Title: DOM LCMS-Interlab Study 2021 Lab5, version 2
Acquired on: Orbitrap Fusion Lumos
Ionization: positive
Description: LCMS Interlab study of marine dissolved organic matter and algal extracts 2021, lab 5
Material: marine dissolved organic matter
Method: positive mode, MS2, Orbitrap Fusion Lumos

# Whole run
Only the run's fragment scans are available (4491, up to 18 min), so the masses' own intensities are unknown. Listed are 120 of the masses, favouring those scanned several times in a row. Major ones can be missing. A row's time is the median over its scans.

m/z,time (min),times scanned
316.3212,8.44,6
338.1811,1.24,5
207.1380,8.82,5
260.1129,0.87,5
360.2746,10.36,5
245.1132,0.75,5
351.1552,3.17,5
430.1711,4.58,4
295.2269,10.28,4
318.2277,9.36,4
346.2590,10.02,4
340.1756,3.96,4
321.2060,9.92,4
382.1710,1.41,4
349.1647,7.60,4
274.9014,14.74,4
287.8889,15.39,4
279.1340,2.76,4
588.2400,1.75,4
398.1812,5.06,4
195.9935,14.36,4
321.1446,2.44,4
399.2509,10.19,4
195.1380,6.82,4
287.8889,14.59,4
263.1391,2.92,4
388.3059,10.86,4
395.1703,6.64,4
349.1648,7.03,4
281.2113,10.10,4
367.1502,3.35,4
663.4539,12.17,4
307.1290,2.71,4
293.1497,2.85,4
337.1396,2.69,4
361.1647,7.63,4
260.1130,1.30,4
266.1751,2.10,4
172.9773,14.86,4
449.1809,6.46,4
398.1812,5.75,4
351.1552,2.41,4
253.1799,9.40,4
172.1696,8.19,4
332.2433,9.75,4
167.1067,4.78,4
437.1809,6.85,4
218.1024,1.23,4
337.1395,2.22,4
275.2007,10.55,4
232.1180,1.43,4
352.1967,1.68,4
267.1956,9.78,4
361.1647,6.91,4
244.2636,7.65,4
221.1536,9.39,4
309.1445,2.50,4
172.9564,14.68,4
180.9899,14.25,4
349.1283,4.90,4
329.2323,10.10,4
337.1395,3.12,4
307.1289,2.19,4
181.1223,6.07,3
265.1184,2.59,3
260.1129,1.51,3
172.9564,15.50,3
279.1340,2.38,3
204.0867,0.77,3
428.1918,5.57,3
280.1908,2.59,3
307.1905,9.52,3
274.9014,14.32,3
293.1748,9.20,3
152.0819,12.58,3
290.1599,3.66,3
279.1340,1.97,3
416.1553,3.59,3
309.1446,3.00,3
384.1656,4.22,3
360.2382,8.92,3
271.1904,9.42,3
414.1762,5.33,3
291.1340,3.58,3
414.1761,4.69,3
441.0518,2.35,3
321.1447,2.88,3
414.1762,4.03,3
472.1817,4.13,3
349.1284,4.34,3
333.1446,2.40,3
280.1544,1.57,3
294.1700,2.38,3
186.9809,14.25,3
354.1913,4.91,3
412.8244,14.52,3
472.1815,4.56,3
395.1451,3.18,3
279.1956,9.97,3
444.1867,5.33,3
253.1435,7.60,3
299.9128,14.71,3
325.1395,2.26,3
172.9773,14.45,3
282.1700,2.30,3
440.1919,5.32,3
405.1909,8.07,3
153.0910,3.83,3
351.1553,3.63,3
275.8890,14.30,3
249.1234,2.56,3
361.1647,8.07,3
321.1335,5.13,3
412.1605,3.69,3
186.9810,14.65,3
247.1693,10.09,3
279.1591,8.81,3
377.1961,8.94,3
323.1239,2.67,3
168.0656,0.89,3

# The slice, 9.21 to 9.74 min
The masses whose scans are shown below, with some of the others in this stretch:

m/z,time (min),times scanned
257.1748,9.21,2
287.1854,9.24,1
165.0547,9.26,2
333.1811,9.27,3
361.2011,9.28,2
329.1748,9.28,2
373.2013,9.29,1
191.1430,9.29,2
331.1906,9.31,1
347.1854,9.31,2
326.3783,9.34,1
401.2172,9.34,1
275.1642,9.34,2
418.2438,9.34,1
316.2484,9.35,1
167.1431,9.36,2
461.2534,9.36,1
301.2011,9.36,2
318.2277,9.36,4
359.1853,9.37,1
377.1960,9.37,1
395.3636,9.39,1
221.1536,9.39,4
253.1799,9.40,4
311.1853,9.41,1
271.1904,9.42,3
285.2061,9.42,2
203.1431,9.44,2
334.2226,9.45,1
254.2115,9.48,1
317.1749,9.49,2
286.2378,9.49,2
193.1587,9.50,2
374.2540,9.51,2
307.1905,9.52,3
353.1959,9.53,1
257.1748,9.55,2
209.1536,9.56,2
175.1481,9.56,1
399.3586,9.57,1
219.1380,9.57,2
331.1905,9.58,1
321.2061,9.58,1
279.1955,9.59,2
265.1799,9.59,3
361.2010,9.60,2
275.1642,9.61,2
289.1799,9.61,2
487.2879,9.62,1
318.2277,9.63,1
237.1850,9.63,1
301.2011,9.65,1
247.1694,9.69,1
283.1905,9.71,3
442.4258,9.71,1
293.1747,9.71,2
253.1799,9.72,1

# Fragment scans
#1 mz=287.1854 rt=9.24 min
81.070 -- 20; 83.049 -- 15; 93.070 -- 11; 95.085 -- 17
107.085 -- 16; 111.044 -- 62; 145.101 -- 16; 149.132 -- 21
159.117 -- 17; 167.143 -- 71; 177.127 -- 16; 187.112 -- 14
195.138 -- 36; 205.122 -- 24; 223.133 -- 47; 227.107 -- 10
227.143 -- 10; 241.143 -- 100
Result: Ion C15H27O5+, likely [M+H]+ of C15H26O5; structure open.
Fragment ions:
- m/z 241.143 C13H21O4+ (C2H6O lost)
- m/z 223.133 C13H19O3+
- m/z 205.122 C13H17O2+
- m/z 195.138 C12H19O2+ (C3H8O3 lost)
- m/z 187.112 C13H15O+
- m/z 177.127 C12H17O+
- m/z 167.143 C11H19O+
- m/z 159.117 C12H15+
- m/z 149.132 C11H17+
- m/z 145.101 C11H13+
- m/z 111.044 C6H7O2+
- m/z 107.085 C8H11+
- m/z 95.085 C7H11+
- m/z 93.070 C7H9+
- m/z 83.049 C5H7O+
- m/z 81.070 C6H9+

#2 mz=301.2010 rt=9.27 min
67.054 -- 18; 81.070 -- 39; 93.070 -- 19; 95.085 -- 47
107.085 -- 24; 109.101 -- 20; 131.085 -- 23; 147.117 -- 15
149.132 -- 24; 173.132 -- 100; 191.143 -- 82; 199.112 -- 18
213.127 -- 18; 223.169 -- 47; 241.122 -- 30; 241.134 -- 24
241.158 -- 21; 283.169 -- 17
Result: Ion C16H29O5+, likely [M+H]+ of C16H28O5; structure open.
Fragment ions:
- m/z 223.169 C14H23O2+ (C2H6O3 lost)
- m/z 213.127 C15H17O+
- m/z 199.112 C14H15O+
- m/z 191.143 C13H19O+
- m/z 173.132 C13H17+
- m/z 149.132 C11H17+
- m/z 147.117 C11H15+
- m/z 131.085 C10H11+
- m/z 109.101 C8H13+
- m/z 107.085 C8H11+
- m/z 95.085 C7H11+
- m/z 93.070 C7H9+
- m/z 81.070 C6H9+
- m/z 67.054 C5H7+

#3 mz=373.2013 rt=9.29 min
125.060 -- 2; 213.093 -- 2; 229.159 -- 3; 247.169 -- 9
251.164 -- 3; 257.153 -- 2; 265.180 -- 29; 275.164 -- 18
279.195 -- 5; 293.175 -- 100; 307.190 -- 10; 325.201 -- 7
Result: Best ion formula, uncertain: C22H29O5+.
Fragment ions:
- m/z 307.190 C18H27O4+ (C4H2O lost)
- m/z 293.175 C17H25O4+ (C5H4O lost)
- m/z 275.164 C17H23O3+ (C5H6O2 lost)
- m/z 265.180 C16H25O3+
- m/z 247.169 C16H23O2+

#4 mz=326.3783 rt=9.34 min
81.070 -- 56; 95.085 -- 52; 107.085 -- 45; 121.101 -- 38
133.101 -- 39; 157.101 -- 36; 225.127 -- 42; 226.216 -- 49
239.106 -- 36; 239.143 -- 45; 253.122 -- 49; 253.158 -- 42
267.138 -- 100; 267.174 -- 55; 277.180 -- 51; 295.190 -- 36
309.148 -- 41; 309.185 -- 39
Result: Best ion formula, uncertain: C22H48N+. This spectrum alone may not be enough to confirm it. Much of the strong signal is not assigned to this ion.

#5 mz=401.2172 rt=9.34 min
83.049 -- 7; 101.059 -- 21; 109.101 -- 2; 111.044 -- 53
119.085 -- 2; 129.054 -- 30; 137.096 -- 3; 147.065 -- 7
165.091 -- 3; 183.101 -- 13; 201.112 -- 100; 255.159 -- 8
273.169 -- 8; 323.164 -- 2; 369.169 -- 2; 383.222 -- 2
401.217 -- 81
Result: Composition C20H33O8+; not identified further. Likely class: Carboxylic acids and derivatives.
Fragment ions:
- m/z 401.217 precursor
- m/z 273.169 C14H25O5+
- m/z 255.159 C14H23O4+
- m/z 201.112 C10H17O4+
- m/z 183.101 C10H15O3+
- m/z 147.065 C6H11O4+
- m/z 129.054 C6H9O3+
- m/z 111.044 C6H7O2+
- m/z 101.059 C5H9O2+
- m/z 83.049 C5H7O+

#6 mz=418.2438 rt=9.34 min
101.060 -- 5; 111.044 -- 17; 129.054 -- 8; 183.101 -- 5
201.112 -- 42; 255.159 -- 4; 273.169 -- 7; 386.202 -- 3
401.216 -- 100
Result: Tentatively (AA-BD)2 cylic, O=C1CCCCC(=O)OCCCCOC(=O)CCCCC(=O)OCCCCO1 (C20H32O8, [M+NH4]+). Likely class: Carboxylic acids and derivatives.
Candidates for C20H32O8 [M+NH4]+, with the chance of each:
- (AA-BD)2 cylic, O=C1CCCCC(=O)OCCCCOC(=O)CCCCC(=O)OCCCCO1 0.69
- something else 0.31
Fragment ions:
- m/z 401.216 C20H33O8+ (NH3 lost)
- m/z 273.169 C14H25O5+
- m/z 255.159 C14H23O4+
- m/z 201.112 C10H17O4+
- m/z 183.101 C10H15O3+
- m/z 129.054 C6H9O3+
- m/z 111.044 C6H7O2+
- m/z 101.060 C5H9O2+

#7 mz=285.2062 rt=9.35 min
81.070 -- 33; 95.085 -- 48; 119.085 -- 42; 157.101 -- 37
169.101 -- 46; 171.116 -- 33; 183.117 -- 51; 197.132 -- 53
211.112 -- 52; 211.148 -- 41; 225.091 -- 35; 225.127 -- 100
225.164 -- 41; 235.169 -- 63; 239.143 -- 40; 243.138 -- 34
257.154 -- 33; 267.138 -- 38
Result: Ion C16H29O4+, likely [M+H]+ of C16H28O4; structure open.
Fragment ions:
- m/z 235.169 C15H23O2+
- m/z 197.132 C15H17+
- m/z 183.117 C14H15+
- m/z 171.116 C13H15+
- m/z 169.101 C13H13+
- m/z 119.085 C9H11+
- m/z 95.085 C7H11+
- m/z 81.070 C6H9+

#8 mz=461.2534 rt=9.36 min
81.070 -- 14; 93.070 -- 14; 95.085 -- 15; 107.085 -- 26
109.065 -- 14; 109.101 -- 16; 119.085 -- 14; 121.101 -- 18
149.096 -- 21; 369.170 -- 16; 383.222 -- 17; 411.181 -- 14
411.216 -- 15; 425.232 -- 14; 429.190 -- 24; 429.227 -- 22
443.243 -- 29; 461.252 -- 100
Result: Composition C26H37O7+; not identified further.
Fragment ions:
- m/z 461.252 precursor
- m/z 443.243 C26H35O6+ (H2O lost)
- m/z 429.227 C25H33O6+ (CH4O lost)
- m/z 425.232 C26H33O5+ (2 H2O lost)
- m/z 411.216 C25H31O5+
- m/z 383.222 C24H31O4+ (C2H6O3 lost)
- m/z 149.096 C10H13O+
- m/z 121.101 C9H13+
- m/z 119.085 C9H11+
- m/z 109.101 C8H13+
- m/z 109.065 C7H9O+
- m/z 107.085 C8H11+
- m/z 95.085 C7H11+
- m/z 93.070 C7H9+
- m/z 81.070 C6H9+

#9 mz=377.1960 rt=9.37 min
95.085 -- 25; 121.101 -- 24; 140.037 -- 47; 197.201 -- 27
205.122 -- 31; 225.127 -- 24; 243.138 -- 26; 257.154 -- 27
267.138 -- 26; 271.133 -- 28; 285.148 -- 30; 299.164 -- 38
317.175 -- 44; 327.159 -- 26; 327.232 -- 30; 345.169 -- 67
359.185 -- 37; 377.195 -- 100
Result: Ion C21H29O6+, likely [M+H]+ of C21H28O6; structure open.
Fragment ions:
- m/z 377.195 precursor
- m/z 359.185 C21H27O5+ (H2O lost)
- m/z 345.169 C20H25O5+ (CH4O lost)
- m/z 327.159 C20H23O4+
- m/z 317.175 C19H25O4+ (C2H4O2 lost)
- m/z 299.164 C19H23O3+ (C2H6O3 lost)
- m/z 285.148 C18H21O3+ (C3H8O3 lost)
- m/z 271.133 C17H19O3+
- m/z 267.138 C18H19O2+
- m/z 257.154 C17H21O2+
- m/z 243.138 C16H19O2+
- m/z 225.127 C16H17O+
- m/z 205.122 C13H17O2+
- m/z 121.101 C9H13+
- m/z 95.085 C7H11+

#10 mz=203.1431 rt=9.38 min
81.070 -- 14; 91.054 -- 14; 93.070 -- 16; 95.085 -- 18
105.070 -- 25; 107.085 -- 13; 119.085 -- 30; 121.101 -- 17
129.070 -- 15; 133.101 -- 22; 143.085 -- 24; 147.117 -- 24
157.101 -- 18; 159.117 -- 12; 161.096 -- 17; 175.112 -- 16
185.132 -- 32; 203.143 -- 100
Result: Composition C14H19O+; not identified further.
Fragment ions:
- m/z 203.143 precursor
- m/z 185.132 C14H17+ (H2O lost)
- m/z 175.112 C12H15O+ (C2H4 lost)
- m/z 161.096 C11H13O+ (C3H6 lost)
- m/z 159.117 C12H15+ (C2H4O lost)
- m/z 157.101 C12H13+ (C2H6O lost)
- m/z 147.117 C11H15+ (C3H4O lost)
- m/z 143.085 C11H11+ (C3H8O lost)
- m/z 133.101 C10H13+ (C4H6O lost)
- m/z 129.070 C10H9+ (C4H10O lost)
- m/z 121.101 C9H13+ (C5H6O lost)
- m/z 119.085 C9H11+ (C5H8O lost)
- m/z 107.085 C8H11+ (C6H8O lost)
- m/z 105.070 C8H9+ (C6H10O lost)
- m/z 95.085 C7H11+
- m/z 93.070 C7H9+
- m/z 91.054 C7H7+
- m/z 81.070 C6H9+

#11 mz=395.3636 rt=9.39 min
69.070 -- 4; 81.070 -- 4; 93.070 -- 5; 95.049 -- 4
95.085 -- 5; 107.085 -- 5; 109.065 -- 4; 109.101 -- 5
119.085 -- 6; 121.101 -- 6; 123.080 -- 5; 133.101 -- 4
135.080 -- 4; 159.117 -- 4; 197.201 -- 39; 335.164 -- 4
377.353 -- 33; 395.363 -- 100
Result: Best ion formula, uncertain: C24H47N2O2+.
Fragment ions:
- m/z 395.363 precursor
- m/z 377.353 C24H45N2O+ (H2O lost)
- m/z 197.201 C12H25N2+
- m/z 159.117 C12H15+
- m/z 135.080 C9H11O+
- m/z 133.101 C10H13+
- m/z 123.080 C8H11O+
- m/z 121.101 C9H13+
- m/z 119.085 C9H11+
- m/z 109.101 C8H13+
- m/z 109.065 C7H9O+
- m/z 107.085 C8H11+
- m/z 95.085 C7H11+
- m/z 95.049 C6H7O+
- m/z 93.070 C7H9+
- m/z 81.070 C6H9+
- m/z 69.070 C5H9+

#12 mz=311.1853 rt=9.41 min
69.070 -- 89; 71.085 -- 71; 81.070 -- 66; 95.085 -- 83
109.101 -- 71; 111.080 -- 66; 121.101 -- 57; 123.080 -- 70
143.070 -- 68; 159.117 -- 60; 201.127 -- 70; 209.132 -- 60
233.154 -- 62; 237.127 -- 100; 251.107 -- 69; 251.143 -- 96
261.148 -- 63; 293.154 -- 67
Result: Ion C17H27O5+, likely [M+H]+ of C17H26O5; structure open. This scan alone may not settle the call.
Fragment ions:
- m/z 261.148 C16H21O3+
- m/z 233.154 C15H21O2+ (C2H6O3 lost)
- m/z 209.132 C16H17+
- m/z 201.127 C14H17O+
- m/z 159.117 C12H15+
- m/z 143.070 C7H11O3+
- m/z 123.080 C8H11O+
- m/z 121.101 C9H13+
- m/z 111.080 C7H11O+
- m/z 109.101 C8H13+
- m/z 95.085 C7H11+
- m/z 81.070 C6H9+
- m/z 71.085 C5H11+
- m/z 69.070 C5H9+

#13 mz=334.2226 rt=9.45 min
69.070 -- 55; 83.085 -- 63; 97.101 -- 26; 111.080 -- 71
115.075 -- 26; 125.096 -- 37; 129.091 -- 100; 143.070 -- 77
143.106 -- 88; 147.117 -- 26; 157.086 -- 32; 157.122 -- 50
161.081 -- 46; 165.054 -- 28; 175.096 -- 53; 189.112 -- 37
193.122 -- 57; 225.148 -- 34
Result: Ion C16H32NO6+, likely [M+NH4]+ of C16H28O6; structure open.
Fragment ions:
- m/z 225.148 C13H21O3+
- m/z 189.112 C9H17O4+
- m/z 175.096 C8H15O4+
- m/z 165.054 C9H9O3+
- m/z 161.081 C7H13O4+
- m/z 157.122 C9H17O2+
- m/z 157.086 C8H13O3+
- m/z 147.117 C11H15+
- m/z 143.106 C8H15O2+
- m/z 143.070 C7H11O3+
- m/z 129.091 C7H13O2+
- m/z 125.096 C8H13O+
- m/z 115.075 C6H11O2+
- m/z 111.080 C7H11O+
- m/z 97.101 C7H13+
- m/z 83.085 C6H11+
- m/z 69.070 C5H9+

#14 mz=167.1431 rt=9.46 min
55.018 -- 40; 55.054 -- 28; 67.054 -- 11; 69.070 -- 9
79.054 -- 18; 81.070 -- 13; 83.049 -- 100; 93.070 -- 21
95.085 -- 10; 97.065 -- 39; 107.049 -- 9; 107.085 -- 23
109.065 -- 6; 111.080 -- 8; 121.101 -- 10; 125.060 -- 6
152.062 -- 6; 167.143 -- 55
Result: Composition C11H19O+; not identified further.
Fragment ions:
- m/z 167.143 precursor
- m/z 121.101 C9H13+ (C2H6O lost)
- m/z 111.080 C7H11O+ (C4H8 lost)
- m/z 109.065 C7H9O+ (C4H10 lost)
- m/z 107.085 C8H11+ (C3H8O lost)
- m/z 97.065 C6H9O+ (C5H10 lost)
- m/z 95.085 C7H11+ (C4H8O lost)
- m/z 93.070 C7H9+ (C4H10O lost)
- m/z 83.049 C5H7O+ (C6H12 lost)
- m/z 81.070 C6H9+ (C5H10O lost)
- m/z 79.054 C6H7+ (C5H12O lost)
- m/z 69.070 C5H9+ (C6H10O lost)
- m/z 67.054 C5H7+
- m/z 55.054 C4H7+
- m/z 55.018 C3H3O+

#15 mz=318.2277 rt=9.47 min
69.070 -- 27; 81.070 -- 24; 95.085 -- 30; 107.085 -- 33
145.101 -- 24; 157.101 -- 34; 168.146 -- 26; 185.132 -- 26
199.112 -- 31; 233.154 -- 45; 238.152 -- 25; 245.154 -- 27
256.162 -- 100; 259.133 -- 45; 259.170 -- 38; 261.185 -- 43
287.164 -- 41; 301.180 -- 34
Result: Comes out with scan 2, and together they fit one molecule, C16H28O5, as [M+H]+ there and [M+NH4]+ here. The ion is then C16H32NO5+.

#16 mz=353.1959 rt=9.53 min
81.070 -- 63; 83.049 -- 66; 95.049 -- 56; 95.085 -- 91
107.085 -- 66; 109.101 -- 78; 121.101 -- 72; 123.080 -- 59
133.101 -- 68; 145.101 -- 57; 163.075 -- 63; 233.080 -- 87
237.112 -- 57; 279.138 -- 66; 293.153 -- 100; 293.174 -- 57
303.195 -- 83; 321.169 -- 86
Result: Best ion formula, uncertain: C19H29O6+.
Fragment ions:
- m/z 321.169 C18H25O5+ (CH4O lost)
- m/z 293.174 C17H25O4+ (C2H4O2 lost)
- m/z 237.112 C13H17O4+
- m/z 163.075 C10H11O2+
- m/z 145.101 C11H13+
- m/z 133.101 C10H13+
- m/z 123.080 C8H11O+
- m/z 121.101 C9H13+
- m/z 109.101 C8H13+
- m/z 107.085 C8H11+
- m/z 95.085 C7H11+
- m/z 95.049 C6H7O+
- m/z 83.049 C5H7O+
- m/z 81.070 C6H9+

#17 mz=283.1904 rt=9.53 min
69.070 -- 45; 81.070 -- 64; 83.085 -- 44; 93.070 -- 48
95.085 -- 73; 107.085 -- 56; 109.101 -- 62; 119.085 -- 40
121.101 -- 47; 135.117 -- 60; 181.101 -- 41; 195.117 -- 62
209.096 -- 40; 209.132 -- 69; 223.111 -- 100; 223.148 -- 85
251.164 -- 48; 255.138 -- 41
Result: Best ion formula, uncertain: C16H27O4+.
Fragment ions:
- m/z 251.164 C15H23O3+ (CH4O lost)
- m/z 195.117 C15H15+
- m/z 181.101 C14H13+
- m/z 135.117 C10H15+
- m/z 121.101 C9H13+
- m/z 119.085 C9H11+
- m/z 109.101 C8H13+
- m/z 107.085 C8H11+
- m/z 95.085 C7H11+
- m/z 93.070 C7H9+
- m/z 83.085 C6H11+
- m/z 81.070 C6H9+
- m/z 69.070 C5H9+

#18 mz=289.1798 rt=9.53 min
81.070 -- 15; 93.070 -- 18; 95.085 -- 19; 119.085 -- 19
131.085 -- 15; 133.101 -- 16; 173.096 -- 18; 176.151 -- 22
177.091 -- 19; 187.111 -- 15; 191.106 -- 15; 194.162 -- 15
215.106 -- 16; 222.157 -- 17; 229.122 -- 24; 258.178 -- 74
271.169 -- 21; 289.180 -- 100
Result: Best ion formula, uncertain: C18H25O3+.
Fragment ions:
- m/z 289.180 precursor
- m/z 271.169 C18H23O2+ (H2O lost)
- m/z 229.122 C15H17O2+ (C3H8O lost)
- m/z 215.106 C14H15O2+ (C4H10O lost)
- m/z 191.106 C12H15O2+ (C6H10O lost)
- m/z 187.111 C13H15O+
- m/z 177.091 C11H13O2+
- m/z 173.096 C12H13O+
- m/z 133.101 C10H13+
- m/z 131.085 C10H11+
- m/z 119.085 C9H11+
- m/z 95.085 C7H11+
- m/z 93.070 C7H9+
- m/z 81.070 C6H9+

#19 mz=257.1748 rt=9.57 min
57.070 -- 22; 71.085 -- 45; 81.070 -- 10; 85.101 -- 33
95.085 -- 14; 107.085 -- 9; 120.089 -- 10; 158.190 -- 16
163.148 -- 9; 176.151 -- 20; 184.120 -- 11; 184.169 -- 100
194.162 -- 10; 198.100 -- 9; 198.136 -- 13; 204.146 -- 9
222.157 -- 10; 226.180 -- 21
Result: Composition C14H25O4+; not identified further. This scan alone may not settle the call. Much of the strong signal is not assigned to this ion.

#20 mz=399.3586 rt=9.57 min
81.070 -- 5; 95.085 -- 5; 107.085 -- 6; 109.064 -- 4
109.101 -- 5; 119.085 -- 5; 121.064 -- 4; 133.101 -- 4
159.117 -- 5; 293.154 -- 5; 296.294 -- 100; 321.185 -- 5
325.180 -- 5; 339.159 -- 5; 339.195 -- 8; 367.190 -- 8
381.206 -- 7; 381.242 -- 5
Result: [M+H]+ of C23H46N2O3; a weak lead is pendecamaine, CCCCCCCCCCCCCCCC(=O)NCCC[N+](C)(C)CC(=O)[O-] or something close to it. Likely class: Carboxylic acids and derivatives.
Fragment ions:
- m/z 296.294 C19H38NO+
- m/z 159.117 C12H15+
- m/z 133.101 C10H13+
- m/z 121.064 C8H9O+
- m/z 119.085 C9H11+
- m/z 109.101 C8H13+
- m/z 109.064 C7H9O+
- m/z 107.085 C8H11+
- m/z 95.085 C7H11+
- m/z 81.070 C6H9+

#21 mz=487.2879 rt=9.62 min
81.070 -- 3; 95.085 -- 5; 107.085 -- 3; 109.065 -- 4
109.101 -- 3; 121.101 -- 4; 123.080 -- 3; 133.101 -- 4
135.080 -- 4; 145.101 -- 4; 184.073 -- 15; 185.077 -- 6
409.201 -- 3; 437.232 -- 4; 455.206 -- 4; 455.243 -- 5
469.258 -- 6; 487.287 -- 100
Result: By mass alone: 145.101 C11H13+, 135.080 C9H11O+, 133.101 C10H13+, 123.080 C8H11O+, 121.101 C9H13+, 109.101 C8H13+, 109.065 C7H9O+, 107.085 C8H11+, 95.085 C7H11+, 81.070 C6H9+.

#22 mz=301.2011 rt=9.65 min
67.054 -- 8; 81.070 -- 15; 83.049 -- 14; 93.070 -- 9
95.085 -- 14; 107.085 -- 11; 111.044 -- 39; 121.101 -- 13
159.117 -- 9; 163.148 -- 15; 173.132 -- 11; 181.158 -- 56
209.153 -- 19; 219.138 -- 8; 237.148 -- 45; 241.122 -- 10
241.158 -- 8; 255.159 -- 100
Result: Ion C16H29O5+, likely [M+H]+ of C16H28O5; structure open.
Fragment ions:
- m/z 255.159 C14H23O4+ (C2H6O lost)
- m/z 237.148 C14H21O3+
- m/z 219.138 C14H19O2+
- m/z 209.153 C13H21O2+ (C3H8O3 lost)
- m/z 181.158 C12H21O+
- m/z 173.132 C13H17+
- m/z 163.148 C12H19+
- m/z 159.117 C12H15+
- m/z 121.101 C9H13+
- m/z 111.044 C6H7O2+
- m/z 107.085 C8H11+
- m/z 95.085 C7H11+
- m/z 93.070 C7H9+
- m/z 83.049 C5H7O+
- m/z 81.070 C6H9+
- m/z 67.054 C5H7+

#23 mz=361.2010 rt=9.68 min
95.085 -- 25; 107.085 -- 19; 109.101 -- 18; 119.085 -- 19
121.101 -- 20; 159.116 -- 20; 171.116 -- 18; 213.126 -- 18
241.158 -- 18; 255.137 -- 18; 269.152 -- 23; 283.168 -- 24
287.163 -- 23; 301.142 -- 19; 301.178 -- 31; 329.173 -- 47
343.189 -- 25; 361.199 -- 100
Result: Composition C21H29O5+; not identified further.
Fragment ions:
- m/z 361.199 precursor
- m/z 343.189 C21H27O4+ (H2O lost)
- m/z 301.178 C19H25O3+ (C2H4O2 lost)
- m/z 287.163 C18H23O3+ (C3H6O2 lost)
- m/z 283.168 C19H23O2+ (C2H6O3 lost)
- m/z 269.152 C18H21O2+ (C3H8O3 lost)
- m/z 255.137 C17H19O2+
- m/z 241.158 C17H21O+
- m/z 213.126 C15H17O+
- m/z 171.116 C13H15+
- m/z 159.116 C12H15+
- m/z 121.101 C9H13+
- m/z 119.085 C9H11+
- m/z 109.101 C8H13+
- m/z 107.085 C8H11+
- m/z 95.085 C7H11+

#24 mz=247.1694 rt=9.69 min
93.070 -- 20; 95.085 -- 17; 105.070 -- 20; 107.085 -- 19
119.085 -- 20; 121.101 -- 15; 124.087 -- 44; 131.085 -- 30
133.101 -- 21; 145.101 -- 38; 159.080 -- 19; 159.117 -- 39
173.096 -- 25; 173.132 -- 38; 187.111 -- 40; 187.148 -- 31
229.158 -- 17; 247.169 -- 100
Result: Composition C16H23O2+; not identified further.
Fragment ions:
- m/z 247.169 precursor
- m/z 229.158 C16H21O+ (H2O lost)
- m/z 187.148 C14H19+ (C2H4O2 lost)
- m/z 187.111 C13H15O+ (C3H8O lost)
- m/z 173.132 C13H17+ (C3H6O2 lost)
- m/z 173.096 C12H13O+ (C4H10O lost)
- m/z 159.117 C12H15+ (C4H8O2 lost)
- m/z 159.080 C11H11O+ (C5H12O lost)
- m/z 145.101 C11H13+
- m/z 133.101 C10H13+
- m/z 131.085 C10H11+
- m/z 121.101 C9H13+
- m/z 119.085 C9H11+
- m/z 107.085 C8H11+
- m/z 105.070 C8H9+
- m/z 95.085 C7H11+
- m/z 93.070 C7H9+

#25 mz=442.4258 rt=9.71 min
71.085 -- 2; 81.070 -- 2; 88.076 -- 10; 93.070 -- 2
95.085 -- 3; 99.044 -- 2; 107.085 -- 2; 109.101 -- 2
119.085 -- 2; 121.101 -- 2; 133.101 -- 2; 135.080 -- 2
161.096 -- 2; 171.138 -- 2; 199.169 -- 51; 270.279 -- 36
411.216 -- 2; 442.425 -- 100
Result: Best ion formula, uncertain: C27H56NO3+.
Fragment ions:
- m/z 442.425 precursor
- m/z 270.279 C17H36NO+
- m/z 199.169 C12H23O2+
- m/z 121.101 C9H13+
- m/z 99.044 C5H7O2+
- m/z 95.085 C7H11+
- m/z 88.076 C4H10NO+
- m/z 81.070 C6H9+

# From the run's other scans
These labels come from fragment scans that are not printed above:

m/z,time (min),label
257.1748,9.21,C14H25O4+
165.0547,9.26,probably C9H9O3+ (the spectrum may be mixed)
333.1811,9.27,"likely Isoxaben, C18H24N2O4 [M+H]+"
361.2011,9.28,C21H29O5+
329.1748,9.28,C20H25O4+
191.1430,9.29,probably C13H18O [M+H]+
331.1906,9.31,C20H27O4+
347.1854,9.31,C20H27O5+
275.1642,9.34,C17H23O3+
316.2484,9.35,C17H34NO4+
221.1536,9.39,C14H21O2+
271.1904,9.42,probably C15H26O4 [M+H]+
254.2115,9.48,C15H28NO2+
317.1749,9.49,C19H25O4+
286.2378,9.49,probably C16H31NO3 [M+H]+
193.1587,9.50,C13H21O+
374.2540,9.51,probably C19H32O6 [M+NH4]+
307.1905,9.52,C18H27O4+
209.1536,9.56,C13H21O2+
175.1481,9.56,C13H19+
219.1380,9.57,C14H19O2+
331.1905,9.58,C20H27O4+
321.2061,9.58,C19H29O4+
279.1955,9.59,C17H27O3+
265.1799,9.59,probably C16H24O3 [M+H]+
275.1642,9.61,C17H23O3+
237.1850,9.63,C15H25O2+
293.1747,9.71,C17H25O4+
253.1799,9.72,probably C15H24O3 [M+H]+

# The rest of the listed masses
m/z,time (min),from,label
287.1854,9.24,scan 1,probably C15H26O5 [M+H]+
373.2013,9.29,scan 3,tentatively C22H29O5+
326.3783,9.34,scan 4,tentatively C22H48N+ (the spectrum may be mixed)
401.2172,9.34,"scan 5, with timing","probably [M+H]+ of the molecule that gives 418.2438 (tentatively (AA-BD)2 cylic), usually a lab contaminant"
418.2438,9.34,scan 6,"tentatively (AA-BD)2 cylic, C20H32O8 [M+NH4]+, usually a lab contaminant"
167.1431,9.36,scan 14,C11H19O+
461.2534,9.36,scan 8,C26H37O7+
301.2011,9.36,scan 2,probably C16H28O5 [M+H]+
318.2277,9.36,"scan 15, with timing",probably [M+NH4]+ of the molecule that gives 301.2011 (C16H28O5)
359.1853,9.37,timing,probably [M+H-H2O]+ of the molecule that gives 377.1960 (C21H28O6)
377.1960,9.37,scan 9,probably C21H28O6 [M+H]+
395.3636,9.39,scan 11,tentatively C24H47N2O2+
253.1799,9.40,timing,probably [M+H-H2O]+ of the molecule that gives 271.1904 (C15H26O4)
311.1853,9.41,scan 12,probably C17H26O5 [M+H]+
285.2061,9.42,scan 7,probably C16H28O4 [M+H]+
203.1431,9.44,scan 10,"C14H19O+, in a PEG-type series, so probably a contaminant"
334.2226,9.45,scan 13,probably C16H28O6 [M+NH4]+
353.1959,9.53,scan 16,tentatively C19H29O6+
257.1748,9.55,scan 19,probably C14H25O4+ (the spectrum may be mixed)
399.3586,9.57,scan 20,"tentatively pendecamaine or an isomer, C23H46N2O3 [M+H]+, usually a lab contaminant"
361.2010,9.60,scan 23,C21H29O5+
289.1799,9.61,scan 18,tentatively C18H25O3+
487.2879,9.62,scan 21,no label
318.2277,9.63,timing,probably [M+NH4]+ of the molecule that gives 301.2011 (C16H28O5)
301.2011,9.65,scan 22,probably C16H28O5 [M+H]+
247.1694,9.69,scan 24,"C16H23O2+, in a PEG-type series, so probably a contaminant"
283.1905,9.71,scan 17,tentatively C16H27O4+
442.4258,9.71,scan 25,tentatively C27H56NO3+

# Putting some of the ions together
- At 9.34 min, 2 masses probably come from one molecule, tentatively (AA-BD)2 cylic (C20H32O8), usually a lab contaminant: 418.2438 [M+NH4]+ and 401.2172 [M+H]+.
- At 9.36 min, 2 masses probably come from one molecule, C16H28O5: 301.2011 [M+H]+ and 318.2277 [M+NH4]+.
- At 9.37 min, 2 masses probably come from one molecule, C21H28O6: 377.1960 [M+H]+ and 359.1853 [M+H-H2O]+.
- At 9.42 min, 2 masses probably come from one molecule, C15H26O4: 271.1904 [M+H]+ and 253.1799 [M+H-H2O]+.
- At 9.65 min, 2 masses probably come from one molecule, C16H28O5: 301.2011 [M+H]+ and 318.2277 [M+NH4]+.